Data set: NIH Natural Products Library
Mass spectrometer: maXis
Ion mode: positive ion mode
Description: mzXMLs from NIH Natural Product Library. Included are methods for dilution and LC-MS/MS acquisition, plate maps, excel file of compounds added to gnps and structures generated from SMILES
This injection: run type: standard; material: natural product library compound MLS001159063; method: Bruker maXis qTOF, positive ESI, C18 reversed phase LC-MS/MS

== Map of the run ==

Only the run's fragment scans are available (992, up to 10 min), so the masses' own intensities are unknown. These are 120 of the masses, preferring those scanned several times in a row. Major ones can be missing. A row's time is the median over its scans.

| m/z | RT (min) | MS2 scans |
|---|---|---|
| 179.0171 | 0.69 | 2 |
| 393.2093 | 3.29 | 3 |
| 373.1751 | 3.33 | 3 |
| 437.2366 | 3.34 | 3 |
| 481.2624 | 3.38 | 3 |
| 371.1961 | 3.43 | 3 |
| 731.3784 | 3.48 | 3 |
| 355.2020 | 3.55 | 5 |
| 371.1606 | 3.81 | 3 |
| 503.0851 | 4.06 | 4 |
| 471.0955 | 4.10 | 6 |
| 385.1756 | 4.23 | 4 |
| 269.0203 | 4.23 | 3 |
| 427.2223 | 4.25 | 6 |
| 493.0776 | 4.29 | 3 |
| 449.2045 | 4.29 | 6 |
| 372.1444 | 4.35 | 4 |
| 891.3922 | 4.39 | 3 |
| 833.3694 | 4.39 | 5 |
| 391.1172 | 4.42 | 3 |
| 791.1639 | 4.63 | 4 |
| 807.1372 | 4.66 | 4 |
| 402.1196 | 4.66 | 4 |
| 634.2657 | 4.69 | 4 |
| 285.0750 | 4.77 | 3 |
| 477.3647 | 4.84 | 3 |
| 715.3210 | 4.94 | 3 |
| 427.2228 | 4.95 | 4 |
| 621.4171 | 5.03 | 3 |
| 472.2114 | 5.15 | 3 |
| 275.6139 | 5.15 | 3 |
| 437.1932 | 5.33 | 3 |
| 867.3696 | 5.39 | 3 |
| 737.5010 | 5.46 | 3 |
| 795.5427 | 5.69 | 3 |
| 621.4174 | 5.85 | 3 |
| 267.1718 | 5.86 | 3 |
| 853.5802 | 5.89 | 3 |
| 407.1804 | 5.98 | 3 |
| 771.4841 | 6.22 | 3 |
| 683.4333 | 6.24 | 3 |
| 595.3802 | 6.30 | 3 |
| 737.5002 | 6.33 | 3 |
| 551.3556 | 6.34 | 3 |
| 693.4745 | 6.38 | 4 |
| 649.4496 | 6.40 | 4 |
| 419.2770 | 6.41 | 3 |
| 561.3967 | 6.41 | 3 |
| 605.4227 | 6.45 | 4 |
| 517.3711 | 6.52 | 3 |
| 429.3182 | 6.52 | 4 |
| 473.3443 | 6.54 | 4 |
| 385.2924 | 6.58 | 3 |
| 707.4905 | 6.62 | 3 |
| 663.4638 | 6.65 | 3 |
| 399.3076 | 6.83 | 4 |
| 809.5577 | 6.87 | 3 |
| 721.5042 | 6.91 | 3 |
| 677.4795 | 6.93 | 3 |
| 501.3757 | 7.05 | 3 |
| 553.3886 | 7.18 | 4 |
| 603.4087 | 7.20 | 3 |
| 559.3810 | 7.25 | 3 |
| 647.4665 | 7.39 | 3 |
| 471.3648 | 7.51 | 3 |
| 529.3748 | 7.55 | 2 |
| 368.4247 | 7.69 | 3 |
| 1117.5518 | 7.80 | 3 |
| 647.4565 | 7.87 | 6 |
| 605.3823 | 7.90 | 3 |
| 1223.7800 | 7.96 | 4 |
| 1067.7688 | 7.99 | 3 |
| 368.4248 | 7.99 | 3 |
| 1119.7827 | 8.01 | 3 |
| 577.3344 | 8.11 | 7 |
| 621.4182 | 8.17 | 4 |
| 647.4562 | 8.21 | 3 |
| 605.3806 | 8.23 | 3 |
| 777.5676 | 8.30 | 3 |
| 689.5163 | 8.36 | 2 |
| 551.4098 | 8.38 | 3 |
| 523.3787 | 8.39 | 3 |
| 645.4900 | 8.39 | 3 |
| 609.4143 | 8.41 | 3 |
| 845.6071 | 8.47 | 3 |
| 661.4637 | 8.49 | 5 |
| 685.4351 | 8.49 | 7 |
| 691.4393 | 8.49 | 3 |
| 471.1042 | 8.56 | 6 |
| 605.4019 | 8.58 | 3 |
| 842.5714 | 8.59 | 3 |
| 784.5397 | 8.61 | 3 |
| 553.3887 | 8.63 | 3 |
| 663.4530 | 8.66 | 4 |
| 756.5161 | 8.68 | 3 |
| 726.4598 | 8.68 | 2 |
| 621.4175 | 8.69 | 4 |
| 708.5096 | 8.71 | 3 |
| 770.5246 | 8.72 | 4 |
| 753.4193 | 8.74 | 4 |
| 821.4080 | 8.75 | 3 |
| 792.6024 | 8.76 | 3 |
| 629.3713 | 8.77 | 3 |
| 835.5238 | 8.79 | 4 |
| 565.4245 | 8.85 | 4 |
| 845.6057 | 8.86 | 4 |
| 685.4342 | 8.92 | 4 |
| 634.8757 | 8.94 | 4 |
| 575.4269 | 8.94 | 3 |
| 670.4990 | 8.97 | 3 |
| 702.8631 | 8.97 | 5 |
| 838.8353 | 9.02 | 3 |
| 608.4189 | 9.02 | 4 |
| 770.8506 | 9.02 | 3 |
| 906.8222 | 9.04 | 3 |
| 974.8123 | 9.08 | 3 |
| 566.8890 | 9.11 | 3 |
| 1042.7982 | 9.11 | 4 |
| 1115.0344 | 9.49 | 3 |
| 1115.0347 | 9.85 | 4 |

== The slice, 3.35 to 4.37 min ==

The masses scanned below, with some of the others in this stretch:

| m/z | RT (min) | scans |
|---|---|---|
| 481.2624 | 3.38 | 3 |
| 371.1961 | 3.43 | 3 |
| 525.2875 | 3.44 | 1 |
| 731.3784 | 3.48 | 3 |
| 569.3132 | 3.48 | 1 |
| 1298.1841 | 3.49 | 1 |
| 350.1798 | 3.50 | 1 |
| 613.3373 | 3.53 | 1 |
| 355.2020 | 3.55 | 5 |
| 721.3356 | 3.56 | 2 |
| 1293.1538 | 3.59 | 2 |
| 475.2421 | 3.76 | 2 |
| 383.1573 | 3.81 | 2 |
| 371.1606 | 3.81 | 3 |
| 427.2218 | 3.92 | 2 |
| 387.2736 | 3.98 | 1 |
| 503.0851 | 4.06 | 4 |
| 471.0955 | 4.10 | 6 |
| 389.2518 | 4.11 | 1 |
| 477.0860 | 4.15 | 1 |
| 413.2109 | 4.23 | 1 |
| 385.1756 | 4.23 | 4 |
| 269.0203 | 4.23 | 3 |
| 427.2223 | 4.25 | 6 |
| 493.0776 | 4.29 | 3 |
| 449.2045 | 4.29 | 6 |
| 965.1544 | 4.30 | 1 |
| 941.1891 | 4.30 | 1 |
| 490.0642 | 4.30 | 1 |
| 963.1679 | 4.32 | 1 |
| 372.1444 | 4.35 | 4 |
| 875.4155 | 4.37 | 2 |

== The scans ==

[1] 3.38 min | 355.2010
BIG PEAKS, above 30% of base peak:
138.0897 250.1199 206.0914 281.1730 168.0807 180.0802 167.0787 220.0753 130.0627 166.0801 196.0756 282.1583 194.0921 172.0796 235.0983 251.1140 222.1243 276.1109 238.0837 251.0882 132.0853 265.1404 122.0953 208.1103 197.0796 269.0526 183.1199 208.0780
Best ion formula, uncertain: C21H27N2O3+. Some main peaks are unassigned, so the spectrum may be mixed.

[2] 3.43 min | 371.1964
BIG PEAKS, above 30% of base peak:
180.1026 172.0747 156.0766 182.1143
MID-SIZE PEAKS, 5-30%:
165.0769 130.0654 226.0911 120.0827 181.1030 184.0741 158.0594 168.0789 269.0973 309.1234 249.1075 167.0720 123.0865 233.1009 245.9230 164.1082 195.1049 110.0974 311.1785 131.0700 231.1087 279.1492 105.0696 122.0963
Best ion formula, uncertain: C21H27N2O4+. (p = 0.58).
Assigned peaks: 105.0696: C8H9+; 110.0974: C7H12N+; 120.0827: C8H10N+; 122.0963: C8H12N+; 130.0654: C9H8N+; 131.0700: C6H11O3+; 158.0594: C10H8NO+; 164.1082: C10H14NO+; 167.0720: C9H11O3+; 172.0747: C11H10NO+; 180.1026: C10H14NO2+; 181.1030: C14H13+; 279.1492: C18H19N2O+ loss of C3H8O3; 309.1234: C18H17N2O3+; 311.1785: C19H23N2O2+ loss of C2H4O2

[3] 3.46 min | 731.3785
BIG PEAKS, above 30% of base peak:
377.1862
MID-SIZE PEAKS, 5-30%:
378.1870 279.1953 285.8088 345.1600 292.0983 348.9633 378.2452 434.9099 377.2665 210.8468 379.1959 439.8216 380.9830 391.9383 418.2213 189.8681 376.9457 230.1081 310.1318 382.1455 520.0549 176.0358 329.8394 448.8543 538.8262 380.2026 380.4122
Best ion formula, uncertain: C42H52N4NaO6+. (p = 0.63).
Assigned peaks: 176.0358: C9H6NO3+

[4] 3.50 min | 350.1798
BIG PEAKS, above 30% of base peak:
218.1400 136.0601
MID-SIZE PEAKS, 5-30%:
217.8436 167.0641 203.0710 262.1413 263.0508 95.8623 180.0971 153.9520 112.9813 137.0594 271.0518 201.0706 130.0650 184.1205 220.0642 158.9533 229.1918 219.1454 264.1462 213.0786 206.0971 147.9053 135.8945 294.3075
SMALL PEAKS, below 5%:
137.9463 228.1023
[M+H]+ of C16H23N5O4; a weak lead is N6-Cyclohexyladenosine, OCC1OC(n2cnc3c(NC4CCCCC4)ncnc32)C(O)C1O or something close to it. (p = 0.58). Likely class: Purine nucleosides.
Assigned peaks: 130.0650: C9H8N+; 136.0601: C4H10NO4+; 137.0594: C8H9O2+; 180.0971: C5H14N3O4+; 184.1205: C7H14N5O+; 203.0710: C12H11O3+; 218.1400: C11H16N5+; 228.1023: C14H14NO2+; 264.1462: C12H18N5O2+ loss of C4H6O2
Possible structures for C16H23N5O4 [M+H]+ (probability): N6-Cyclohexyladenosine, OCC1OC(n2cnc3c(NC4CCCCC4)ncnc32)C(O)C1O: 0.21; something else: 0.79

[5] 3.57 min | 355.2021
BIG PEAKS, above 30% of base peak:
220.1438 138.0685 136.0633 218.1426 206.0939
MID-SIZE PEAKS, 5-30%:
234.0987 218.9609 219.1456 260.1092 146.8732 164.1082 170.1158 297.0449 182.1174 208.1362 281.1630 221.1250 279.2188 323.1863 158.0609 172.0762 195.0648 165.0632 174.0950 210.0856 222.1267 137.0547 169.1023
Best ion formula, uncertain: C21H27N2O3+. A better scan would help confirm this. (p = 0.89).
Assigned peaks: 158.0609: C10H8NO+; 164.1082: C10H14NO+; 169.1023: C13H13+; 172.0762: C11H10NO+; 182.1174: C10H16NO2+; 208.1362: C12H18NO2+; 222.1267: C16H16N+; 260.1092: C18H14NO+; 281.1630: C18H21N2O+ loss of C3H6O2

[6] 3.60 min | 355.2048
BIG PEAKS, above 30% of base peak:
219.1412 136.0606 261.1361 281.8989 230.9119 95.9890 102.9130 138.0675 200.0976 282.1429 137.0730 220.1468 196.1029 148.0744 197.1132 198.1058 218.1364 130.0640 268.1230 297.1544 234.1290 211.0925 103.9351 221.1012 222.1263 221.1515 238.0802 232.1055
Best ion formula, uncertain: C21H27N2O3+. A better scan would help confirm this. Some main peaks are unassigned, so the spectrum may be mixed.

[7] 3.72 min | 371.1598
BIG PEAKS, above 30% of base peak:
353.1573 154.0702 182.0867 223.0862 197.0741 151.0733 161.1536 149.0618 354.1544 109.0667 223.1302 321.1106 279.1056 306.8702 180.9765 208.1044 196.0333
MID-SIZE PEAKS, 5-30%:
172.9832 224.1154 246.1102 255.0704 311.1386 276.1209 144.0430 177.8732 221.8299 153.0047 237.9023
Best ion formula, uncertain: C20H23N2O5+. A better scan would help confirm this.

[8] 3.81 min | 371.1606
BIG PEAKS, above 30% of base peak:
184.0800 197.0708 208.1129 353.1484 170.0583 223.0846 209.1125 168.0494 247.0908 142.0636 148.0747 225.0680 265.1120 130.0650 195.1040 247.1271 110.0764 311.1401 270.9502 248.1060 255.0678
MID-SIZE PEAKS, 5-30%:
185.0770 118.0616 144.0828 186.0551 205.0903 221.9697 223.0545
Best ion formula, uncertain: C20H23N2O5+. A better scan would help confirm this. (p = 0.81).
Assigned peaks: 130.0650: C9H8N+; 144.0828: C10H10N+; 148.0747: C9H10NO+; 186.0551: C11H8NO2+; 195.1040: C11H15O3+; 197.0708: C12H9N2O+; 208.1129: C15H14N+; 248.1060: C17H14NO+; 255.0678: C15H11O4+; 311.1401: C18H19N2O3+ loss of C2H4O2; 353.1484: C20H21N2O4+ loss of H2O

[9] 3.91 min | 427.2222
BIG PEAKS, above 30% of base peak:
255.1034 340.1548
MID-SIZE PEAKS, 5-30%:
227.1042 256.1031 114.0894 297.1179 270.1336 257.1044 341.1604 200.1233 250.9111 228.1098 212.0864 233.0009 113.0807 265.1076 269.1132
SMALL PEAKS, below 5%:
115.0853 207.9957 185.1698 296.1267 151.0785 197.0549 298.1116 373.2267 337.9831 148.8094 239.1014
C24H30N2O5, [M+H]+: Cc1oc2c(C)c3oc(=O)c(CCC(=O)NCCN4CCOCC4)c(C)c3cc2c1C or an isomer (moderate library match). Compound class: Coumarins and derivatives.
Assigned peaks: 227.1042: C10H15N2O4+; 255.1034: C16H15O3+; 269.1132: C12H17N2O5+; 296.1267: C18H18NO3+; 298.1116: C17H16NO4+; 340.1548: C20H22NO4+ loss of C4H9NO

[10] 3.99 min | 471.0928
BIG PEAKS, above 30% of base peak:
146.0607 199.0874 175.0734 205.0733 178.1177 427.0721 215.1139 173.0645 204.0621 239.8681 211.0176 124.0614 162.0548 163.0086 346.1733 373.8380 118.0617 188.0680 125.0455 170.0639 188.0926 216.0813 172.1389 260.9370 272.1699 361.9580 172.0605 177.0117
[M+H]+ of C23H19ClN2O7, probably Cc1cc(=O)oc2cc(OCC(=O)NC(Cc3c[nH]c4ccc(O)cc34)C(=O)O)c(Cl)cc12.

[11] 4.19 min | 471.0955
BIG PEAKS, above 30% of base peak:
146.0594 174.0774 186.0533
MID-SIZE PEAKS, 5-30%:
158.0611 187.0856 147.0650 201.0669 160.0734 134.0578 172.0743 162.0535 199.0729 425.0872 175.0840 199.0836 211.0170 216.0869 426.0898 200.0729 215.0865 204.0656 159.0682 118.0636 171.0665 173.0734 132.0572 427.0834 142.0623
Level 2: C23H19ClN2O7 | [M+H]+ | c1cc2[nH]cc(CC(NC(=O)COc3cc4oc(=O)cc(C)c4cc3Cl)C(=O)O)c2cc1O. Class: Organic acids and derivatives / Carboxylic acids and derivatives.
Assigned peaks: 146.0594: C9H8NO+ from *Cc1c[nH]c2ccc(O)cc12; 158.0611: C10H8NO+; 159.0682: C7H12ClN2+; 171.0665: C8H11O4+; 172.0743: C11H10NO+; 174.0774: C7H12NO4+; 187.0856: C11H11N2O+; 200.0729: C12H10NO2+; 204.0656: C11H10NO3+ from *C(Cc1c[nH]c2ccc(O)cc12)C(=O)O; 216.0869: C9H14NO5+; 425.0872: C22H18ClN2O5+ loss of CH2O2

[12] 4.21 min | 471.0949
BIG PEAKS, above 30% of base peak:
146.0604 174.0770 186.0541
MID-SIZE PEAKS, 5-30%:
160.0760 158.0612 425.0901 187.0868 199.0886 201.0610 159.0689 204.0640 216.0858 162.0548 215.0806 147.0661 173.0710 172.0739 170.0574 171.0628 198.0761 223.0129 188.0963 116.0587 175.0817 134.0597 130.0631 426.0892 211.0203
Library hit: Cc1cc(=O)oc2cc(OCC(=O)NC(Cc3c[nH]c4ccc(O)cc34)C(=O)O)c(Cl)cc12; C23H19ClN2O7; [M+H]+. (Carboxylic acids and derivatives).
Assigned peaks: 134.0597: C8H8NO+ from *c1c[nH]c2ccc(O)cc12; 146.0604: C9H8NO+ from *Cc1c[nH]c2ccc(O)cc12; 158.0612: C10H8NO+; 159.0689: C7H12ClN2+; 160.0760: C10H10NO+; 162.0548: C9H8NO2+; 171.0628: C3H11N2O6+; 173.0710: C10H9N2O+; 174.0770: C7H12NO4+; 198.0761: C9H12NO4+; 216.0858: C9H14NO5+; 425.0901: C22H18ClN2O5+ loss of CH2O2

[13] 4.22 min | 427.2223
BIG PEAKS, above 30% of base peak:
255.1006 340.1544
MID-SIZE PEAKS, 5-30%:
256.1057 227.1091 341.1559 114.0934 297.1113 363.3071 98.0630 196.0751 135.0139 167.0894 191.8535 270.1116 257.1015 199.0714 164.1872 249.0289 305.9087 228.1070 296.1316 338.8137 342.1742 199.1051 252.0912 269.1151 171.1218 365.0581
C24H30N2O5, [M+H]+: Cc1c(CCC(=O)NCCN2CCOCC2)c(=O)oc2c(C)c3oc(C)c(C)c3cc12 or an isomer (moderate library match). Compound class: Coumarins and derivatives.
Assigned peaks: 114.0934: C6H12NO+; 227.1091: C15H15O2+; 297.1113: C18H17O4+; 340.1544: C20H22NO4+ loss of C4H9NO

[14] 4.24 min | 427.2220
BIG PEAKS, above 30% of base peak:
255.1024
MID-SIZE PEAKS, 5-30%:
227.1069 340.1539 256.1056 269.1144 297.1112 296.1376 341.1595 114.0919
Level 3: C24H30N2O5 | [M+H]+ | Cc1oc2c(C)c3oc(=O)c(CCC(=O)NCCN4CCOCC4)c(C)c3cc2c1C or isomer. Class: Phenylpropanoids and polyketides / Coumarins and derivatives.
Assigned peaks: 114.0919: C6H12NO+; 227.1069: C15H15O2+; 255.1024: C16H15O3+; 269.1144: C12H17N2O5+; 297.1112: C18H17O4+; 340.1539: C20H22NO4+ loss of C4H9NO

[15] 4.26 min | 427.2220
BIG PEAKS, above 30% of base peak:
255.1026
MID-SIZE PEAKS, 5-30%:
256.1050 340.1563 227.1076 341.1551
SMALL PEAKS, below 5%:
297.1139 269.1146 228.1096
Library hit: Cc1oc2c(C)c3oc(=O)c(CCC(=O)NCCN4CCOCC4)c(C)c3cc2c1C; C24H30N2O5; [M+H]+. Belongs to Phenylpropanoids and polyketides > Coumarins and derivatives.
Assigned peaks: 227.1076: C15H15O2+; 255.1026: C16H15O3+ from *Cc1c(C)c2cc3c(C)c(C)oc3c(C)c2oc1=O; 269.1146: C12H17N2O5+; 297.1139: C18H17O4+ from *C(=O)CCc1c(C)c2cc3c(C)c(C)oc3c(C)c2oc1=O; 340.1563: C20H22NO4+ from *CCNC(=O)CCc1c(C)c2cc3c(C)c(C)oc3c(C)c2oc1=O

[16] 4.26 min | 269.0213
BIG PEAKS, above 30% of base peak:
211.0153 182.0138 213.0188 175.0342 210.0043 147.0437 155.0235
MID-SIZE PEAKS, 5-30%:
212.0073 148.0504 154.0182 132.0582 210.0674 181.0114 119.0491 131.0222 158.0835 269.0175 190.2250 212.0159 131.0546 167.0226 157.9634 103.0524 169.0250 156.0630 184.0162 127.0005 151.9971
Best ion formula, uncertain: C12H10ClO5+. Some main peaks are unassigned, so the spectrum may be mixed.

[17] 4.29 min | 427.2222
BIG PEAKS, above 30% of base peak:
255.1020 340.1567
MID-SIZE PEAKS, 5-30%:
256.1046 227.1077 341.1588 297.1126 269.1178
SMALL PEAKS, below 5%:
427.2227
C24H30N2O5, [M+H]+, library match (level 2). SMILES Cc1oc2c(C)c3oc(=O)c(CCC(=O)NCCN4CCOCC4)c(C)c3cc2c1C. Belongs to Phenylpropanoids and polyketides / Coumarins and derivatives.
Assigned peaks: 227.1077: C15H15O2+; 255.1020: C16H15O3+ from *Cc1c(C)c2cc3c(C)c(C)oc3c(C)c2oc1=O; 269.1178: C17H17O3+ from *CCc1c(C)c2cc3c(C)c(C)oc3c(C)c2oc1=O; 297.1126: C18H17O4+ from *C(=O)CCc1c(C)c2cc3c(C)c(C)oc3c(C)c2oc1=O; 340.1567: C20H22NO4+ from *CCNC(=O)CCc1c(C)c2cc3c(C)c(C)oc3c(C)c2oc1=O; 427.2227: C24H31N2O5+ (precursor)

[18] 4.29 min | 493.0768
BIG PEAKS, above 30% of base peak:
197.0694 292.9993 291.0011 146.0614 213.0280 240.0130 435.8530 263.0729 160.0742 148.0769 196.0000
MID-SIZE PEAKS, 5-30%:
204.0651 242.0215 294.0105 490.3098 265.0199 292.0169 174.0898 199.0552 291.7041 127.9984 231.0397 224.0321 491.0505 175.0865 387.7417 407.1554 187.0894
Best ion formula, uncertain: C23H19ClN2NaO7+. (p = 0.58).
Assigned peaks: 127.9984: C4H2NO4+; 146.0614: C9H8NO+; 148.0769: C9H10NO+; 160.0742: C8H11NNaO+; 263.0729: C17H11O3+

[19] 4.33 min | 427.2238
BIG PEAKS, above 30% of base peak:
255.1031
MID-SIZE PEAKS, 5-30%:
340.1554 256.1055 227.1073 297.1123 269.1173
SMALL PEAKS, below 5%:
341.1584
[M+H]+ of C24H30N2O5; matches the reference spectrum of Cc1oc2c(C)c3oc(=O)c(CCC(=O)NCCN4CCOCC4)c(C)c3cc2c1C. Belongs to Phenylpropanoids and polyketides > Coumarins and derivatives.
Assigned peaks: 227.1073: C15H15O2+; 255.1031: C16H15O3+ from *Cc1c(C)c2cc3c(C)c(C)oc3c(C)c2oc1=O; 269.1173: C17H17O3+ from *CCc1c(C)c2cc3c(C)c(C)oc3c(C)c2oc1=O; 297.1123: C18H17O4+ from *C(=O)CCc1c(C)c2cc3c(C)c(C)oc3c(C)c2oc1=O; 340.1554: C20H22NO4+ from *CCNC(=O)CCc1c(C)c2cc3c(C)c(C)oc3c(C)c2oc1=O

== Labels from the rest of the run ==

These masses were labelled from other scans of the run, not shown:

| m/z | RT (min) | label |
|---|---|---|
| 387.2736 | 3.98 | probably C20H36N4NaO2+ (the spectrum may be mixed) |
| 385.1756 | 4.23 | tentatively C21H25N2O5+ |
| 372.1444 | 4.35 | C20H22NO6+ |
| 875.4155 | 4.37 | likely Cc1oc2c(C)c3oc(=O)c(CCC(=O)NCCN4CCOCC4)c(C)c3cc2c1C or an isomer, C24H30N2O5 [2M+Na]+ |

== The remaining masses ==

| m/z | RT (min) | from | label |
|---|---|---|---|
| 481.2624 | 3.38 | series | probably an ethoxylated polymer, in a series with steps of C2H4O |
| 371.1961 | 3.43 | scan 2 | tentatively C21H27N2O4+ |
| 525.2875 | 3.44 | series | probably an ethoxylated polymer, in a series with steps of C2H4O |
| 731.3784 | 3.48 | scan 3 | tentatively C42H52N4NaO6+ |
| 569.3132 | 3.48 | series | probably an ethoxylated polymer, in a series with steps of C2H4O |
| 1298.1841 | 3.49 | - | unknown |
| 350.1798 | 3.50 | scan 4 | tentatively N6-Cyclohexyladenosine or an isomer, C16H23N5O4 [M+H]+ |
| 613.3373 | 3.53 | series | probably an ethoxylated polymer, in a series with steps of C2H4O |
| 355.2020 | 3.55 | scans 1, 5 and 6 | tentatively C21H27N2O3+ (the spectrum may be mixed) |
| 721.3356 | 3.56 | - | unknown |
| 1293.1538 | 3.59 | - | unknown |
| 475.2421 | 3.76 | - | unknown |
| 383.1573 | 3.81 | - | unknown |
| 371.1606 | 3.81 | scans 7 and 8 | tentatively C20H23N2O5+ |
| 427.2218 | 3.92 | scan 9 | tentatively Cc1oc2c(C)c3oc(=O)c(CCC(=O)NCCN4CCOCC4)c(C)c3cc2c1C or an isomer, C24H30N2O5 [M+H]+ |
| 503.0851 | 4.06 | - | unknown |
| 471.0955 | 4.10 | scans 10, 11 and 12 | likely Cc1cc(=O)oc2cc(OCC(=O)NC(Cc3c[nH]c4ccc(O)cc34)C(=O)O)c(Cl)cc12, C23H19ClN2O7 [M+H]+ |
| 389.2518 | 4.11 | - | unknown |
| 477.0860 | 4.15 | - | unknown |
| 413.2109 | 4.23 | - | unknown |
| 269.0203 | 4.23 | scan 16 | tentatively C12H10ClO5+ (the spectrum may be mixed) |
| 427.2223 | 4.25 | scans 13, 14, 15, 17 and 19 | putatively Cc1oc2c(C)c3oc(=O)c(CCC(=O)NCCN4CCOCC4)c(C)c3cc2c1C, C24H30N2O5 [M+H]+ |
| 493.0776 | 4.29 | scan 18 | tentatively C23H19ClN2NaO7+ |
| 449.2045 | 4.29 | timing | probably [M+Na]+ of the molecule that gives 427.2223 (C24H30N2O5) |
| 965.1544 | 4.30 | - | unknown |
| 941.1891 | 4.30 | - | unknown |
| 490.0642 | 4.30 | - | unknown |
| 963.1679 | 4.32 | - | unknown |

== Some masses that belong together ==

- At 4.25 min, 2 masses probably come from one molecule, putatively Cc1oc2c(C)c3oc(=O)c(CCC(=O)NCCN4CCOCC4)c(C)c3cc2c1C (C24H30N2O5): 427.2223 [M+H]+ and 449.2045 [M+Na]+.